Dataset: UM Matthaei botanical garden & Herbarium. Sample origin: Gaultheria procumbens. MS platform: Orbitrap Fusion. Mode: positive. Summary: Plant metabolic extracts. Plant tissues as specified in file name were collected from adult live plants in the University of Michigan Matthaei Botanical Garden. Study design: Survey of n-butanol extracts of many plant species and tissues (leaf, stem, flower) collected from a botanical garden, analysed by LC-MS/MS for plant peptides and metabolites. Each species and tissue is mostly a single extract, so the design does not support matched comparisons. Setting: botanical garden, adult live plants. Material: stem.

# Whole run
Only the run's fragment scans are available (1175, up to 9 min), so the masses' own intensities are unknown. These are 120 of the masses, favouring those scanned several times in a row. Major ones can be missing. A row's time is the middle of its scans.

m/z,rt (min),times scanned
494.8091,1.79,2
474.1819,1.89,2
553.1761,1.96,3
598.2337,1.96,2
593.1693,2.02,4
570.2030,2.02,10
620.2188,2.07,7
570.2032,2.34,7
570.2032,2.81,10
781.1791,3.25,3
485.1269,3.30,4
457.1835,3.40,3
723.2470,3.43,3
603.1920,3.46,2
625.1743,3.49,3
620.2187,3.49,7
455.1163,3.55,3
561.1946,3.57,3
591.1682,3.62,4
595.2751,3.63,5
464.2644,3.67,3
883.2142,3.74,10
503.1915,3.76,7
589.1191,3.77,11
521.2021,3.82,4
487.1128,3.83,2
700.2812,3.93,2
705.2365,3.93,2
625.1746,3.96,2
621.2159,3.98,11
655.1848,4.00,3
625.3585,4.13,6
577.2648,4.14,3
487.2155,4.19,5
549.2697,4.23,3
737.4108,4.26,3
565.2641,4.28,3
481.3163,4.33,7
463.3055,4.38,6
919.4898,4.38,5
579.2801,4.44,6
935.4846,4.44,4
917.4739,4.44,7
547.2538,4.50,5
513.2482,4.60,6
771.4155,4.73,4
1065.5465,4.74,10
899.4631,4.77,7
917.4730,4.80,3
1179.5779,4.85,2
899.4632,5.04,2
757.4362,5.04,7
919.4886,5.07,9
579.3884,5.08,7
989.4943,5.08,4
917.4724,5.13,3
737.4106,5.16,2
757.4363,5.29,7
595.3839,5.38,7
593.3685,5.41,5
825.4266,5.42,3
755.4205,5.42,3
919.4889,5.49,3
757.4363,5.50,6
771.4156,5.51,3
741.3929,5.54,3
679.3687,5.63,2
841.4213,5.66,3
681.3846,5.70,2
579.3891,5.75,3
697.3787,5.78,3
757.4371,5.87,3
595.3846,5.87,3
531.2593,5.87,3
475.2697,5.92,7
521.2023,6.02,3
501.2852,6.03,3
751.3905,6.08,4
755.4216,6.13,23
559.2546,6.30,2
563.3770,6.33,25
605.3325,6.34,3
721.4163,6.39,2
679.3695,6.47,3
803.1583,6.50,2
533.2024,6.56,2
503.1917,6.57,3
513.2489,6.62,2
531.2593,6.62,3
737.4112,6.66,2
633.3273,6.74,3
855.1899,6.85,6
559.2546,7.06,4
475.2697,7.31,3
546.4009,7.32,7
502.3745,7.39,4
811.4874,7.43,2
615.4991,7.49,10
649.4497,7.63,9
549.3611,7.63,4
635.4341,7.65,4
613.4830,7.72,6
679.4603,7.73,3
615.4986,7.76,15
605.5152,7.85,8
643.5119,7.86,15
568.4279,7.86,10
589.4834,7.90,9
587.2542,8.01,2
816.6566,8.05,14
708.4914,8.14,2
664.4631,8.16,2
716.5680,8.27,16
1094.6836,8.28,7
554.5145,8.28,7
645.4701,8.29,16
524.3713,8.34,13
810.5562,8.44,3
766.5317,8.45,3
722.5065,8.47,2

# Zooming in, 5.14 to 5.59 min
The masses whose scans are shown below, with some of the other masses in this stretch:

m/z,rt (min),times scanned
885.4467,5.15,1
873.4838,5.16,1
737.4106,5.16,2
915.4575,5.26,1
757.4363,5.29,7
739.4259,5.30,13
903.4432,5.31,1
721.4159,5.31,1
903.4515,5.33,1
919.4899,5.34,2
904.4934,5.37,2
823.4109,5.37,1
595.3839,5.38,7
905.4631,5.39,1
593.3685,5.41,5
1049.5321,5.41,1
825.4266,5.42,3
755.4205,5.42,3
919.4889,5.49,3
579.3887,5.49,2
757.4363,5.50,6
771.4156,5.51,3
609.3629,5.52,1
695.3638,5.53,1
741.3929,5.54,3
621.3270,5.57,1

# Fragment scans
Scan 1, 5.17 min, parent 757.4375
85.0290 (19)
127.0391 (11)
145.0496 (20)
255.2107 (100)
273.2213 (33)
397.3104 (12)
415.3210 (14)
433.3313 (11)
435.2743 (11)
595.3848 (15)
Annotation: C39H65O14+; most likely C39H64O14 as [M+H]+. No structure assigned. (p = 0.96). Likely class: Steroids and steroid derivatives.
Annotated peaks:
  595.3848: C33H55O9+ (C6H10O5 lost)
  435.2743: C25H39O6+
  433.3313: C27H45O4+
  415.3210: C27H43O3+
  397.3104: C27H41O2+
  273.2213: C19H29O+
  255.2107: C19H27+
  145.0496: C6H9O4+
  127.0391: C6H7O3+
  85.0290: C4H5O2+

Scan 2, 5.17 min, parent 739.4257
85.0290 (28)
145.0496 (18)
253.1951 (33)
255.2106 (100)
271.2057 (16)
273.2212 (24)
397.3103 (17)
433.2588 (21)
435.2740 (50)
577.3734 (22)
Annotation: Ion formula C39H63O13+; adduct and structure open. (p = 0.99). Likely class: Steroids and steroid derivatives.
Annotated peaks:
  577.3734: C33H53O8+ (C6H10O5 lost)
  435.2740: C25H39O6+
  433.2588: C25H37O6+
  397.3103: C27H41O2+
  273.2212: C19H29O+
  271.2057: C19H27O+
  255.2106: C19H27+
  253.1951: C19H25+
  145.0496: C6H9O4+
  85.0290: C4H5O2+

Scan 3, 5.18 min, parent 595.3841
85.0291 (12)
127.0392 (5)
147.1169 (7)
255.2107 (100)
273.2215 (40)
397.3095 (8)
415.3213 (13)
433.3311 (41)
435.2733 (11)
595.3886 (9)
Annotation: Ion formula C33H55O9+; adduct and structure open. (p = 1.00). Likely class: Steroids and steroid derivatives.
Annotated peaks:
  595.3886: C33H55O9+ precursor
  435.2733: C25H39O6+ (C8H16O3 lost)
  433.3311: C27H45O4+ (C6H10O5 lost)
  415.3213: C27H43O3+ (C6H12O6 lost)
  397.3095: C27H41O2+ (C6H14O7 lost)
  273.2215: C19H29O+
  255.2107: C19H27+
  147.1169: C11H15+
  127.0392: C6H7O3+
  85.0291: C4H5O2+

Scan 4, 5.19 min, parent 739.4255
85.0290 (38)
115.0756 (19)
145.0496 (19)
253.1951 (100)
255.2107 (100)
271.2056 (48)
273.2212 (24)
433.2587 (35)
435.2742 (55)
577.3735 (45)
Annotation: Ion formula C39H63O13+; adduct and structure open. (p = 0.96). Likely class: Steroids and steroid derivatives.
Annotated peaks:
  577.3735: C33H53O8+ (C6H10O5 lost)
  435.2742: C25H39O6+
  433.2587: C25H37O6+
  273.2212: C19H29O+
  271.2056: C19H27O+
  255.2107: C19H27+
  253.1951: C19H25+
  145.0496: C6H9O4+
  115.0756: C6H11O2+
  85.0290: C4H5O2+

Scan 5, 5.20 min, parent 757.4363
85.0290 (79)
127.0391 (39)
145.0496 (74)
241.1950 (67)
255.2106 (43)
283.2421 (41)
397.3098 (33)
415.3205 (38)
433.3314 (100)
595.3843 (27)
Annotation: C39H65O14+; most likely C39H64O14 as [M+H]+. No structure assigned. (p = 0.94).
Annotated peaks:
  595.3843: C33H55O9+ (C6H10O5 lost)
  433.3314: C27H45O4+
  415.3205: C27H43O3+
  397.3098: C27H41O2+
  283.2421: C21H31+
  255.2106: C19H27+
  241.1950: C18H25+
  145.0496: C6H9O4+
  127.0391: C6H7O3+
  85.0290: C4H5O2+

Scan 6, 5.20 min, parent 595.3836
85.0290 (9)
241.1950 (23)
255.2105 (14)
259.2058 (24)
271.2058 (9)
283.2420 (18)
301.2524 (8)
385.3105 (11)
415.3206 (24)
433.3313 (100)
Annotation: C33H55O9+; most likely C33H54O9 as [M+H]+. No structure assigned. (p = 0.96). Likely class: Steroids and steroid derivatives.
Annotated peaks:
  433.3313: C27H45O4+ (C6H10O5 lost)
  415.3206: C27H43O3+ (C6H12O6 lost)
  385.3105: C26H41O2+
  301.2524: C21H33O+
  283.2420: C21H31+
  271.2058: C19H27O+
  259.2058: C18H27O+
  255.2105: C19H27+
  241.1950: C18H25+
  85.0290: C4H5O2+

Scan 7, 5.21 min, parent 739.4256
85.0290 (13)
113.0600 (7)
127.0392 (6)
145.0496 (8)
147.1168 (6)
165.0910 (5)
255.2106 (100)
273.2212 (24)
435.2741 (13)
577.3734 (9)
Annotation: Ion formula C39H63O13+; adduct and structure open. (p = 0.99). Likely class: Steroids and steroid derivatives.
Annotated peaks:
  577.3734: C33H53O8+ (C6H10O5 lost)
  435.2741: C25H39O6+
  273.2212: C19H29O+
  255.2106: C19H27+
  165.0910: C10H13O2+
  147.1168: C11H15+
  145.0496: C6H9O4+
  127.0392: C6H7O3+
  113.0600: C6H9O2+
  85.0290: C4H5O2+

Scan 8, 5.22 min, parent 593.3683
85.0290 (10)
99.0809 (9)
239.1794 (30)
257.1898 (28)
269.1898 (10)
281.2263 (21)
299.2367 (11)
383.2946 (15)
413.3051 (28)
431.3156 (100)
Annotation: C33H53O9+; most likely C33H52O9 as [M+H]+. No structure assigned. (p = 0.85).
Annotated peaks:
  431.3156: C27H43O4+ (C6H10O5 lost)
  413.3051: C27H41O3+ (C6H12O6 lost)
  383.2946: C26H39O2+
  299.2367: C21H31O+
  281.2263: C21H29+
  269.1898: C19H25O+
  257.1898: C18H25O+
  239.1794: C18H23+
  99.0809: C6H11O+
  85.0290: C4H5O2+

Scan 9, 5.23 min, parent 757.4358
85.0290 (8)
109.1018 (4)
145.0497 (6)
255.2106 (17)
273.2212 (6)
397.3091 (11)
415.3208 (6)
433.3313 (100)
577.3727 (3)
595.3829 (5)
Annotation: C39H65O14+; most likely C39H64O14 as [M+H]+. No structure assigned. (p = 0.91). Likely class: Steroids and steroid derivatives.
Annotated peaks:
  595.3829: C33H55O9+ (C6H10O5 lost)
  433.3313: C27H45O4+
  415.3208: C27H43O3+
  397.3091: C27H41O2+
  273.2212: C19H29O+
  255.2106: C19H27+
  145.0497: C6H9O4+
  85.0290: C4H5O2+

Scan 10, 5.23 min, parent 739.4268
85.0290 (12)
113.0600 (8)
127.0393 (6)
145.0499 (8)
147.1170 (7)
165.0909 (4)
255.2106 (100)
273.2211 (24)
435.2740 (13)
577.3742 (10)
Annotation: Ion formula C39H63O13+; adduct and structure open. (p = 0.99). Likely class: Steroids and steroid derivatives.
Annotated peaks:
  577.3742: C33H53O8+ (C6H10O5 lost)
  435.2740: C25H39O6+
  273.2211: C19H29O+
  255.2106: C19H27+
  165.0909: C10H13O2+
  147.1170: C11H15+
  145.0499: C6H9O4+
  127.0393: C6H7O3+
  113.0600: C6H9O2+
  85.0290: C4H5O2+

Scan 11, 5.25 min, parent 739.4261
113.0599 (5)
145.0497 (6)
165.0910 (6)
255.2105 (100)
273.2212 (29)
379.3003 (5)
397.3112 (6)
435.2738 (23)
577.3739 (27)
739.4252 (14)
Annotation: Ion formula C39H63O13+; adduct and structure open. (p = 0.99).
Annotated peaks:
  739.4252: C39H63O13+ precursor
  577.3739: C33H53O8+ (C6H10O5 lost)
  435.2738: C25H39O6+
  397.3112: C27H41O2+
  379.3003: C27H39O+
  273.2212: C19H29O+
  255.2105: C19H27+
  165.0910: C10H13O2+
  145.0497: C6H9O4+
  113.0599: C6H9O2+

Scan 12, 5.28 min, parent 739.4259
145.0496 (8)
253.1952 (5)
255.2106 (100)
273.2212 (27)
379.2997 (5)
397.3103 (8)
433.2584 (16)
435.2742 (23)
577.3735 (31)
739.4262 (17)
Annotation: Ion formula C39H63O13+; adduct and structure open. (p = 0.99). Likely class: Steroids and steroid derivatives.
Annotated peaks:
  739.4262: C39H63O13+ precursor
  577.3735: C33H53O8+ (C6H10O5 lost)
  435.2742: C25H39O6+
  433.2584: C25H37O6+
  397.3103: C27H41O2+
  379.2997: C27H39O+
  273.2212: C19H29O+
  255.2106: C19H27+
  253.1952: C19H25+
  145.0496: C6H9O4+

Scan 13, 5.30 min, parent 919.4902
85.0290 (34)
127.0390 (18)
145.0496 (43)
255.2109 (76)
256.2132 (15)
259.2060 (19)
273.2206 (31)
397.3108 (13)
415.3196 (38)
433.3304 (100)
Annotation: C45H75O19+; most likely C45H74O19 as [M+H]+. No structure assigned. (p = 0.85). Likely class: Steroids and steroid derivatives.
Annotated peaks:
  433.3304: C27H45O4+
  415.3196: C27H43O3+
  397.3108: C27H41O2+
  273.2206: C19H29O+
  259.2060: C18H27O+
  255.2109: C19H27+
  145.0496: C6H9O4+
  127.0390: C6H7O3+
  85.0290: C4H5O2+

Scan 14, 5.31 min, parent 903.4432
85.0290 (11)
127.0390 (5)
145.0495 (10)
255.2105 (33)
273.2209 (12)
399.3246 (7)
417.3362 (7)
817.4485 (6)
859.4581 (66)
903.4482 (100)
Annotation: Small ions: 127.0390 C6H7O3+, 85.0290 C4H5O2+.

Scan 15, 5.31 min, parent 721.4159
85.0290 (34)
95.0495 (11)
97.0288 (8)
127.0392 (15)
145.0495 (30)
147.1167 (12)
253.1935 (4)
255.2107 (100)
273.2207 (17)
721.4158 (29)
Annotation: Elutes with scan 1, and the two masses fit one molecule, C39H64O14, as [M+H]+ there and [M+H-2H2O]+ here. So this ion is probably C39H61O12+.
Annotated peaks:
  721.4158: C39H61O12+ precursor
  273.2207: C19H29O+
  255.2107: C19H27+
  147.1167: C11H15+
  145.0495: C6H9O4+
  127.0392: C6H7O3+
  97.0288: C5H5O2+
  95.0495: C6H7O+
  85.0290: C4H5O2+

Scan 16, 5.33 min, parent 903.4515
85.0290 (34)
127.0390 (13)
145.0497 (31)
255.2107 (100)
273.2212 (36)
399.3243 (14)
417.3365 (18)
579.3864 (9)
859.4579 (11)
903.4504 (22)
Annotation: Small ions: 127.0390 C6H7O3+, 85.0290 C4H5O2+.

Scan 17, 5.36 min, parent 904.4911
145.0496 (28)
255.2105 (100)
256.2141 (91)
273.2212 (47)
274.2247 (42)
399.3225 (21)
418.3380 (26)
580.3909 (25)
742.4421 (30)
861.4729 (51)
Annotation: Ion formula C44H74NO18+; adduct and structure open. A better scan would help confirm this.

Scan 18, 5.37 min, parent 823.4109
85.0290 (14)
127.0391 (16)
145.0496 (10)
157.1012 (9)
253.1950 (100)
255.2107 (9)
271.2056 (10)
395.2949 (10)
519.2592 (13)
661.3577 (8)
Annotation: C42H63O16+; most likely C42H62O16 as [M+H]+. No structure assigned. (p = 0.85).
Annotated peaks:
  661.3577: C36H53O11+ (C6H10O5 lost)
  519.2592: C28H39O9+
  395.2949: C27H39O2+
  271.2056: C19H27O+
  255.2107: C19H27+
  253.1950: C19H25+
  157.1012: C12H13+
  145.0496: C6H9O4+
  127.0391: C6H7O3+
  85.0290: C4H5O2+

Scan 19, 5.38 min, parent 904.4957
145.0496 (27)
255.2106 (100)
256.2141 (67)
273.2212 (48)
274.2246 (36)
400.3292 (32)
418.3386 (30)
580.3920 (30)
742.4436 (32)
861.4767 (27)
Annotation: C44H74NO18+; most likely C44H70O18 as [M+NH4]+. No structure assigned. (p = 0.82). Likely class: Steroids and steroid derivatives. A better scan would help confirm this.
Annotated peaks:
  273.2212: C19H29O+
  255.2106: C19H27+
  145.0496: C6H9O4+

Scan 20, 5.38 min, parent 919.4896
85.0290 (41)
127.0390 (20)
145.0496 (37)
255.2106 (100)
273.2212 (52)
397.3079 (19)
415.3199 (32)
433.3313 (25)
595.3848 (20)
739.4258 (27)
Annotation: C45H75O19+; most likely C45H74O19 as [M+H]+. No structure assigned. (p = 0.87). Likely class: Steroids and steroid derivatives.
Annotated peaks:
  739.4258: C39H63O13+ (C6H12O6 lost)
  595.3848: C33H55O9+
  433.3313: C27H45O4+
  415.3199: C27H43O3+
  273.2212: C19H29O+
  255.2106: C19H27+
  145.0496: C6H9O4+
  127.0390: C6H7O3+
  85.0290: C4H5O2+

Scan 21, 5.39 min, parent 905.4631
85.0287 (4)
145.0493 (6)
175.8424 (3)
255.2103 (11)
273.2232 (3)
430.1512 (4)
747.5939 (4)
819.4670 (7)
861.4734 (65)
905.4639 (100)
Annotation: Ion formula probably C44H71O19+. The selected precursor is its M+2 isotope peak.

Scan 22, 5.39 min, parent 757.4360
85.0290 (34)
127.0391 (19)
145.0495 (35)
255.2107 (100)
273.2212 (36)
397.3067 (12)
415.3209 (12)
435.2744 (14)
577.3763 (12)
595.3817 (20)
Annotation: C39H65O14+; most likely C39H64O14 as [M+H]+. No structure assigned. (p = 0.96). Likely class: Steroids and steroid derivatives.
Annotated peaks:
  595.3817: C33H55O9+ (C6H10O5 lost)
  577.3763: C33H53O8+ (C6H12O6 lost)
  435.2744: C25H39O6+
  415.3209: C27H43O3+
  273.2212: C19H29O+
  255.2107: C19H27+
  145.0495: C6H9O4+
  127.0391: C6H7O3+
  85.0290: C4H5O2+

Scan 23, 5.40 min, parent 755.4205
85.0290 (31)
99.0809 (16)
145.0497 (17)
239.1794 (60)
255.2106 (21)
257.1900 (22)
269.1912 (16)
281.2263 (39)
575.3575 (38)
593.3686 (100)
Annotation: C39H63O14+; most likely C39H62O14 as [M+H]+. No structure assigned. (p = 0.78).
Annotated peaks:
  593.3686: C33H53O9+ (C6H10O5 lost)
  575.3575: C33H51O8+ (C6H12O6 lost)
  281.2263: C21H29+
  269.1912: C19H25O+
  257.1900: C18H25O+
  255.2106: C19H27+
  239.1794: C18H23+
  145.0497: C6H9O4+
  99.0809: C6H11O+
  85.0290: C4H5O2+

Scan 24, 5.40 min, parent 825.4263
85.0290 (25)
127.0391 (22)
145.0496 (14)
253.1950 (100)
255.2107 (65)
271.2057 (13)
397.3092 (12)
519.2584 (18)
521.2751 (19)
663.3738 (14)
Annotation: Ion formula probably C40H66NaO16+. Another ion of the same compound would help confirm this. (p = 0.86).
Annotated peaks:
  521.2751: C28H41O9+
  271.2057: C19H27O+
  255.2107: C19H27+
  253.1950: C19H25+
  145.0496: C6H9O4+
  127.0391: C6H7O3+
  85.0290: C4H5O2+

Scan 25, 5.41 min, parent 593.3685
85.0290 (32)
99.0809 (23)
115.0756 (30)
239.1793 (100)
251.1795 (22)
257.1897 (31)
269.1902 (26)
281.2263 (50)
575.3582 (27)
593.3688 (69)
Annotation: C33H53O9+; most likely C33H52O9 as [M+H]+. No structure assigned. (p = 0.83).
Annotated peaks:
  593.3688: C33H53O9+ precursor
  575.3582: C33H51O8+ (H2O lost)
  281.2263: C21H29+
  269.1902: C19H25O+
  257.1897: C18H25O+
  251.1795: C19H23+
  239.1793: C18H23+
  115.0756: C6H11O2+
  99.0809: C6H11O+
  85.0290: C4H5O2+

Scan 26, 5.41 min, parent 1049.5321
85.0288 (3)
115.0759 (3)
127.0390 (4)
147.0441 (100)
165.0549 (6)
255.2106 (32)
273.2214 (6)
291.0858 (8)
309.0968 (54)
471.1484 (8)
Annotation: Ion formula probably C54H81O20+. (p = 0.82).
Annotated peaks:
  471.1484: C21H27O12+
  309.0968: C15H17O7+
  291.0858: C15H15O6+
  273.2214: C19H29O+
  255.2106: C19H27+
  165.0549: C9H9O3+
  147.0441: C9H7O2+

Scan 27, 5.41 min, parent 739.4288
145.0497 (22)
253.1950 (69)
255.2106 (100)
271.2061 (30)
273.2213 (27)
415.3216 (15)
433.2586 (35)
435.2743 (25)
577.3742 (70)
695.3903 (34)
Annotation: Tentatively Melongoside F, CC1CCC2(OC1)OC1CC3C4CC=C5CC(OC6OC(CO)C(O)C(O)C6OC6OC(CO)C(O)C(O)C6O)CCC5(C)C4CCC3(C)C1C2C or a related isomer (C39H62O13, [M+H]+). (p = 0.51). Likely class: Steroids and steroid derivatives.
Annotated peaks:
  577.3742: C33H53O8+ (C6H10O5 lost)
  435.2743: C25H39O6+
  433.2586: C25H37O6+
  415.3216: C27H43O3+
  273.2213: C19H29O+
  271.2061: C19H27O+
  255.2106: C19H27+
  253.1950: C19H25+
  145.0497: C6H9O4+

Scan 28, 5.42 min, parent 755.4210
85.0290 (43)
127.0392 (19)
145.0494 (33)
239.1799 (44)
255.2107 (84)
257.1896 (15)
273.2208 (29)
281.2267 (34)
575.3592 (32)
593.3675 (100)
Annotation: C39H63O14+; most likely C39H62O14 as [M+H]+. No structure assigned. (p = 0.76).
Annotated peaks:
  593.3675: C33H53O9+ (C6H10O5 lost)
  575.3592: C33H51O8+ (C6H12O6 lost)
  281.2267: C21H29+
  273.2208: C19H29O+
  257.1896: C18H25O+
  255.2107: C19H27+
  239.1799: C18H23+
  145.0494: C6H9O4+
  127.0392: C6H7O3+
  85.0290: C4H5O2+

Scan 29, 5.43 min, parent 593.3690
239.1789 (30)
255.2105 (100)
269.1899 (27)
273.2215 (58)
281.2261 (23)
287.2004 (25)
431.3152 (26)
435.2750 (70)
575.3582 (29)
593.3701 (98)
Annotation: C33H53O9+; most likely C33H52O9 as [M+H]+. No structure assigned. (p = 0.84). Likely class: Steroids and steroid derivatives.
Annotated peaks:
  593.3701: C33H53O9+ precursor
  575.3582: C33H51O8+ (H2O lost)
  435.2750: C25H39O6+ (C8H14O3 lost)
  431.3152: C27H43O4+ (C6H10O5 lost)
  287.2004: C19H27O2+
  281.2261: C21H29+
  273.2215: C19H29O+
  269.1899: C19H25O+
  255.2105: C19H27+
  239.1789: C18H23+
Structure candidates for C33H52O9 [M+H]+, most likely first:
  CC1CCC2(OC1)OC1CC3C4CC=C5CC(OC6OC(CO)C(O)C(O)C6O)CCC5(C)C4CCC3(C)C1C2(C)O (in silico): 13%
  CC1CCC2(OC1)OC1CC3C4CC=C5CC(OC6OC(CO)C(O)C(O)C6O)CCC5(C)C4CCC3(C)C1C2CO (in silico): 6%
  none of these: 81%

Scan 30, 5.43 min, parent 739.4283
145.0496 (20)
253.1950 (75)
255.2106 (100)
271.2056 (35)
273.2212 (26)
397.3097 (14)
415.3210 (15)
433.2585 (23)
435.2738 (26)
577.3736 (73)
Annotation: Tentatively Melongoside F, CC1CCC2(OC1)OC1CC3C4CC=C5CC(OC6OC(CO)C(O)C(O)C6OC6OC(CO)C(O)C(O)C6O)CCC5(C)C4CCC3(C)C1C2C or a related isomer (C39H62O13, [M+H]+). (p = 0.51). Likely class: Steroids and steroid derivatives.
Annotated peaks:
  577.3736: C33H53O8+ (C6H10O5 lost)
  435.2738: C25H39O6+
  433.2585: C25H37O6+
  415.3210: C27H43O3+
  397.3097: C27H41O2+
  273.2212: C19H29O+
  271.2056: C19H27O+
  255.2106: C19H27+
  253.1950: C19H25+
  145.0496: C6H9O4+

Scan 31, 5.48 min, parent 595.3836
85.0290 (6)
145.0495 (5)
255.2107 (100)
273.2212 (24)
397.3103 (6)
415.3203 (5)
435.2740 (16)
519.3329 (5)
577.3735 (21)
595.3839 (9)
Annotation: C33H55O9+; most likely C33H54O9 as [M+H]+. No structure assigned. (p = 0.98). Likely class: Steroids and steroid derivatives.
Annotated peaks:
  595.3839: C33H55O9+ precursor
  577.3735: C33H53O8+ (H2O lost)
  519.3329: C30H47O7+ (C3H8O2 lost)
  435.2740: C25H39O6+ (C8H16O3 lost)
  415.3203: C27H43O3+ (C6H12O6 lost)
  397.3103: C27H41O2+ (C6H14O7 lost)
  273.2212: C19H29O+
  255.2107: C19H27+
  145.0495: C6H9O4+
  85.0290: C4H5O2+

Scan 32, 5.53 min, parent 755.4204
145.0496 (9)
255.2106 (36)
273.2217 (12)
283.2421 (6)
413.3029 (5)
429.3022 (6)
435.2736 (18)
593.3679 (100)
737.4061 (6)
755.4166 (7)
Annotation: Ion formula probably C39H63O14+. A better scan would help confirm this. (p = 0.79).
Annotated peaks:
  755.4166: C39H63O14+ precursor
  593.3679: C33H53O9+ (C6H10O5 lost)
  435.2736: C25H39O6+
  429.3022: C27H41O4+
  283.2421: C21H31+
  273.2217: C19H29O+
  255.2106: C19H27+
  145.0496: C6H9O4+

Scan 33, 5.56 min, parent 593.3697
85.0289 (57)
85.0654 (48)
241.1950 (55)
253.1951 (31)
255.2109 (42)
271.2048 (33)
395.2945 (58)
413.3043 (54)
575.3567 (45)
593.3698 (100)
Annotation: Ion formula probably C33H53O9+. A better scan would help confirm this. (p = 0.69).
Annotated peaks:
  593.3698: C33H53O9+ precursor
  575.3567: C33H51O8+ (H2O lost)
  413.3043: C27H41O3+ (C6H12O6 lost)
  395.2945: C27H39O2+ (C6H14O7 lost)
  271.2048: C19H27O+
  255.2109: C19H27+
  253.1951: C19H25+
  241.1950: C18H25+
  85.0654: C5H9O+
  85.0289: C4H5O2+

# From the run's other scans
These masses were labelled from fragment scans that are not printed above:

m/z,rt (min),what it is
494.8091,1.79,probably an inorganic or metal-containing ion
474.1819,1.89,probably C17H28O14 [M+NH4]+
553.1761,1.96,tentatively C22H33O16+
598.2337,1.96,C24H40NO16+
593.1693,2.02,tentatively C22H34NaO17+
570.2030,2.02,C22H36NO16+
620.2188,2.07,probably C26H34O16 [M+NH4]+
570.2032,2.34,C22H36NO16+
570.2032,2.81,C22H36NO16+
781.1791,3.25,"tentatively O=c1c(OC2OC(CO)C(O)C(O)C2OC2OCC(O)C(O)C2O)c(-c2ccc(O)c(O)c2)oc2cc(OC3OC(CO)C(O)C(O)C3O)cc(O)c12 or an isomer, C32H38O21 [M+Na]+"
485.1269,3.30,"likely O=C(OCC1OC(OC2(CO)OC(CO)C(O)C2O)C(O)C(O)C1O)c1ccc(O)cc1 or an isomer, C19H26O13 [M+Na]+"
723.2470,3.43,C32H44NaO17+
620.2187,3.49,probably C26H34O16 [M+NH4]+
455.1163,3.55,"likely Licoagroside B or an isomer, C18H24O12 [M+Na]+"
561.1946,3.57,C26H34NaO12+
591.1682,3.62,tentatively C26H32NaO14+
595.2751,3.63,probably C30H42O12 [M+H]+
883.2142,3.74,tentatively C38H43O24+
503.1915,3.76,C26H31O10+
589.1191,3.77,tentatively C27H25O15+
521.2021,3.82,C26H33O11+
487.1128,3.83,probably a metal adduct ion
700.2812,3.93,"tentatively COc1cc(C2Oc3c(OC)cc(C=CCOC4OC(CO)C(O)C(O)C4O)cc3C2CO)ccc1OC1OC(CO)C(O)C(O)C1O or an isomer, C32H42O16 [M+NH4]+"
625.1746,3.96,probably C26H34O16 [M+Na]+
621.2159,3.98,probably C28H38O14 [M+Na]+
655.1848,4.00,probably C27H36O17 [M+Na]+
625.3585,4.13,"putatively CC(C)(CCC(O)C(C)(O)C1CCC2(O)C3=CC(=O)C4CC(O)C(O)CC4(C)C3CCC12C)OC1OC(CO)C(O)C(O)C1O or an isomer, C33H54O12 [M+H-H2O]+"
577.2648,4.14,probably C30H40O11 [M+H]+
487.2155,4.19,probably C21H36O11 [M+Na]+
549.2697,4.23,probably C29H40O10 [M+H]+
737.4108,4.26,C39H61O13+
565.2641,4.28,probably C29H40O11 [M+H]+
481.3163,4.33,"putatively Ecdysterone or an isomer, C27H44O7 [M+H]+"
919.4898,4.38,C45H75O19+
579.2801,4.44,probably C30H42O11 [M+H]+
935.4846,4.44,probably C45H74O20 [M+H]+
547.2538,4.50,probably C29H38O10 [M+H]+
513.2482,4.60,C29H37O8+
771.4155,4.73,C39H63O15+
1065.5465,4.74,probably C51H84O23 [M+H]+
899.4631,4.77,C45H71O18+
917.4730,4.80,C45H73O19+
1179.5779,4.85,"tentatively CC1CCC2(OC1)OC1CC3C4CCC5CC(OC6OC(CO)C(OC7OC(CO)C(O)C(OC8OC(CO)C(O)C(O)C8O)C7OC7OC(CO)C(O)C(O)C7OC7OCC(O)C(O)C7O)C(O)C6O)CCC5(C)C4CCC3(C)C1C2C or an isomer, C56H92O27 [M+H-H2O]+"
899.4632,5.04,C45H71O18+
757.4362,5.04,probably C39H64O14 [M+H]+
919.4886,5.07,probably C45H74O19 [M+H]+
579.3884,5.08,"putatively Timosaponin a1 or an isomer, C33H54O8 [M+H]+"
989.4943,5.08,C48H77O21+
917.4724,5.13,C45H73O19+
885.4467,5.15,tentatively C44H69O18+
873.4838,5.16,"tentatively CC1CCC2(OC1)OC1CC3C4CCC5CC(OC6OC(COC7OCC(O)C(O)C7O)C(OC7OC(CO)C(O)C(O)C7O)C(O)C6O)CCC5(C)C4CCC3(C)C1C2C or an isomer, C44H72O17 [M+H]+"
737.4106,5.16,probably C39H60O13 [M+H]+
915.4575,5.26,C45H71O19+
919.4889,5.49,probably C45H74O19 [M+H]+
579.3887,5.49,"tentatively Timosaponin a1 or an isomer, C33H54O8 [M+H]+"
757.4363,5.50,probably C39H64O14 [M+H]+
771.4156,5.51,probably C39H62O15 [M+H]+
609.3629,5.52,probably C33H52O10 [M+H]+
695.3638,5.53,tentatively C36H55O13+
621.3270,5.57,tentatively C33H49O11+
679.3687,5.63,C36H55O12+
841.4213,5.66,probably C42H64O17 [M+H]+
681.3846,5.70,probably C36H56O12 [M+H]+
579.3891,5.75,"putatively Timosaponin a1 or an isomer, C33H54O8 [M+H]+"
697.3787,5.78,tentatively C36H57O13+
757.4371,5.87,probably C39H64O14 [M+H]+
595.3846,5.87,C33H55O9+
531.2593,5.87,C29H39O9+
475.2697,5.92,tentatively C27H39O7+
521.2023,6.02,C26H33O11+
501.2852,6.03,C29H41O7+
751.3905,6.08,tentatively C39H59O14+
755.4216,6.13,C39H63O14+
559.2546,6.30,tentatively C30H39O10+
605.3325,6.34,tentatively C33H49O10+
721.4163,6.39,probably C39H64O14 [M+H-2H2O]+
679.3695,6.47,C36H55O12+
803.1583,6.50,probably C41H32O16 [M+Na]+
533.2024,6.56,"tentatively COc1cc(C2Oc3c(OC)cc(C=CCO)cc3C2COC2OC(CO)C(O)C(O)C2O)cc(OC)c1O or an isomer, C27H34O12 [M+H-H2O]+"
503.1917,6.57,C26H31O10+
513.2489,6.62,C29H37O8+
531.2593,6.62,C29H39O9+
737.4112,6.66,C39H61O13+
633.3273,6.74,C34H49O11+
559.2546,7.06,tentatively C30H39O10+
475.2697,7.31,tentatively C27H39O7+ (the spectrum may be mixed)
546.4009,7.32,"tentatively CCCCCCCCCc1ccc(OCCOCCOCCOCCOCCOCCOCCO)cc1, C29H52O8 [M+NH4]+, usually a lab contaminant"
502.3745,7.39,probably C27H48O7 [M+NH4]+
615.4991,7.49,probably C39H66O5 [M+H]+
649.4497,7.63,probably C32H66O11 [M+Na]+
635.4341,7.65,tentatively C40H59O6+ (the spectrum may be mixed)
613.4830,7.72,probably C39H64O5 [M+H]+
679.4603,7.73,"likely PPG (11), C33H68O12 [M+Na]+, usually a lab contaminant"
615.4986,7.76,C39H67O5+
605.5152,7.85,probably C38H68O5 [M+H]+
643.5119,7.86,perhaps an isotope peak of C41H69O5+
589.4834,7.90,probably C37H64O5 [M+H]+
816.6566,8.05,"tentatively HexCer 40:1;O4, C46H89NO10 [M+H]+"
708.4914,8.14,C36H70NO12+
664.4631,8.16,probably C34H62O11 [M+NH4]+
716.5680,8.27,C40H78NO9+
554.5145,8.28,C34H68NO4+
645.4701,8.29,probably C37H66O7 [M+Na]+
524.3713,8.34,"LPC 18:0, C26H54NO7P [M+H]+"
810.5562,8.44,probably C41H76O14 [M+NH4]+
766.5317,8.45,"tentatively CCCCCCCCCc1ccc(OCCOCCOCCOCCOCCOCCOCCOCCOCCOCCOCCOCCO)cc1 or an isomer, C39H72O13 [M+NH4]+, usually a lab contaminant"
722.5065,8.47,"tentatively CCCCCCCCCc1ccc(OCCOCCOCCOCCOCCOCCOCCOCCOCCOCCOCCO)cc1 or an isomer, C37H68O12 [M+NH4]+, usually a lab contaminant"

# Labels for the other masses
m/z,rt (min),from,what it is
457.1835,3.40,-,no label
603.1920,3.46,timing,probably [M+H]+ of the molecule that gives 620.2187 (C26H34O16)
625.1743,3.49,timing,probably [M+Na]+ of the molecule that gives 620.2187 (C26H34O16)
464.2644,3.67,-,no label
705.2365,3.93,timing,probably [M+Na]+ of the molecule that gives 700.2812 (C32H42O16)
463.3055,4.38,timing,probably [M+H-H2O]+ of the molecule that gives 481.3163 (putatively Ecdysterone or an isomer)
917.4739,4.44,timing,probably [M+H-H2O]+ of the molecule that gives 935.4846 (C45H74O20)
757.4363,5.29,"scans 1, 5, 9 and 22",probably C39H64O14 [M+H]+
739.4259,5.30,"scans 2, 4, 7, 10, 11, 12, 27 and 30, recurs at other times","tentatively Melongoside F or an isomer, C39H62O13 [M+H]+ (perhaps background, or a peak's tail)"
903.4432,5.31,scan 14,no label
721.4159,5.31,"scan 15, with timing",probably [M+H-2H2O]+ of the molecule that gives 757.4363 (C39H64O14)
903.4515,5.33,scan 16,no label
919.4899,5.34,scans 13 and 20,probably C45H74O19 [M+H]+
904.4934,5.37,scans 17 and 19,probably C44H70O18 [M+NH4]+
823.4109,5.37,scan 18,probably C42H62O16 [M+H]+
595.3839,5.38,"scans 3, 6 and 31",probably C33H54O9 [M+H]+
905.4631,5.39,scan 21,perhaps an isotope peak of C44H71O19+
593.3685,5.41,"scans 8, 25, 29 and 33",probably C33H52O9 [M+H]+
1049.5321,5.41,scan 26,tentatively C54H81O20+
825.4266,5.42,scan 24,tentatively C40H66NaO16+
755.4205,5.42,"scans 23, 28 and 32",probably C39H62O14 [M+H]+
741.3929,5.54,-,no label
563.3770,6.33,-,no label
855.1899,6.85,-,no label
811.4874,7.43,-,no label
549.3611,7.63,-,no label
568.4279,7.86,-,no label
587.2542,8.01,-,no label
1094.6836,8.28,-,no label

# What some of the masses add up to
- At 3.49 min, 3 masses probably come from one molecule, C26H34O16: 620.2187 [M+NH4]+, 603.1920 [M+H]+ and 625.1743 [M+Na]+.
- At 3.93 min, 2 masses probably come from one molecule, tentatively COc1cc(C2Oc3c(OC)cc(C=CCOC4OC(CO)C(O)C(O)C4O)cc3C2CO)ccc1OC1OC(CO)C(O)C(O)C1O or an isomer (C32H42O16): 700.2812 [M+NH4]+ and 705.2365 [M+Na]+.
- At 4.33 min, 2 masses probably come from one molecule, putatively Ecdysterone or an isomer (C27H44O7): 481.3163 [M+H]+ and 463.3055 [M+H-H2O]+.
- At 4.44 min, 2 masses probably come from one molecule, C45H74O20: 935.4846 [M+H]+ and 917.4739 [M+H-H2O]+.
- At 5.29 min, 2 masses probably come from one molecule, C39H64O14: 757.4363 [M+H]+ and 721.4159 [M+H-2H2O]+.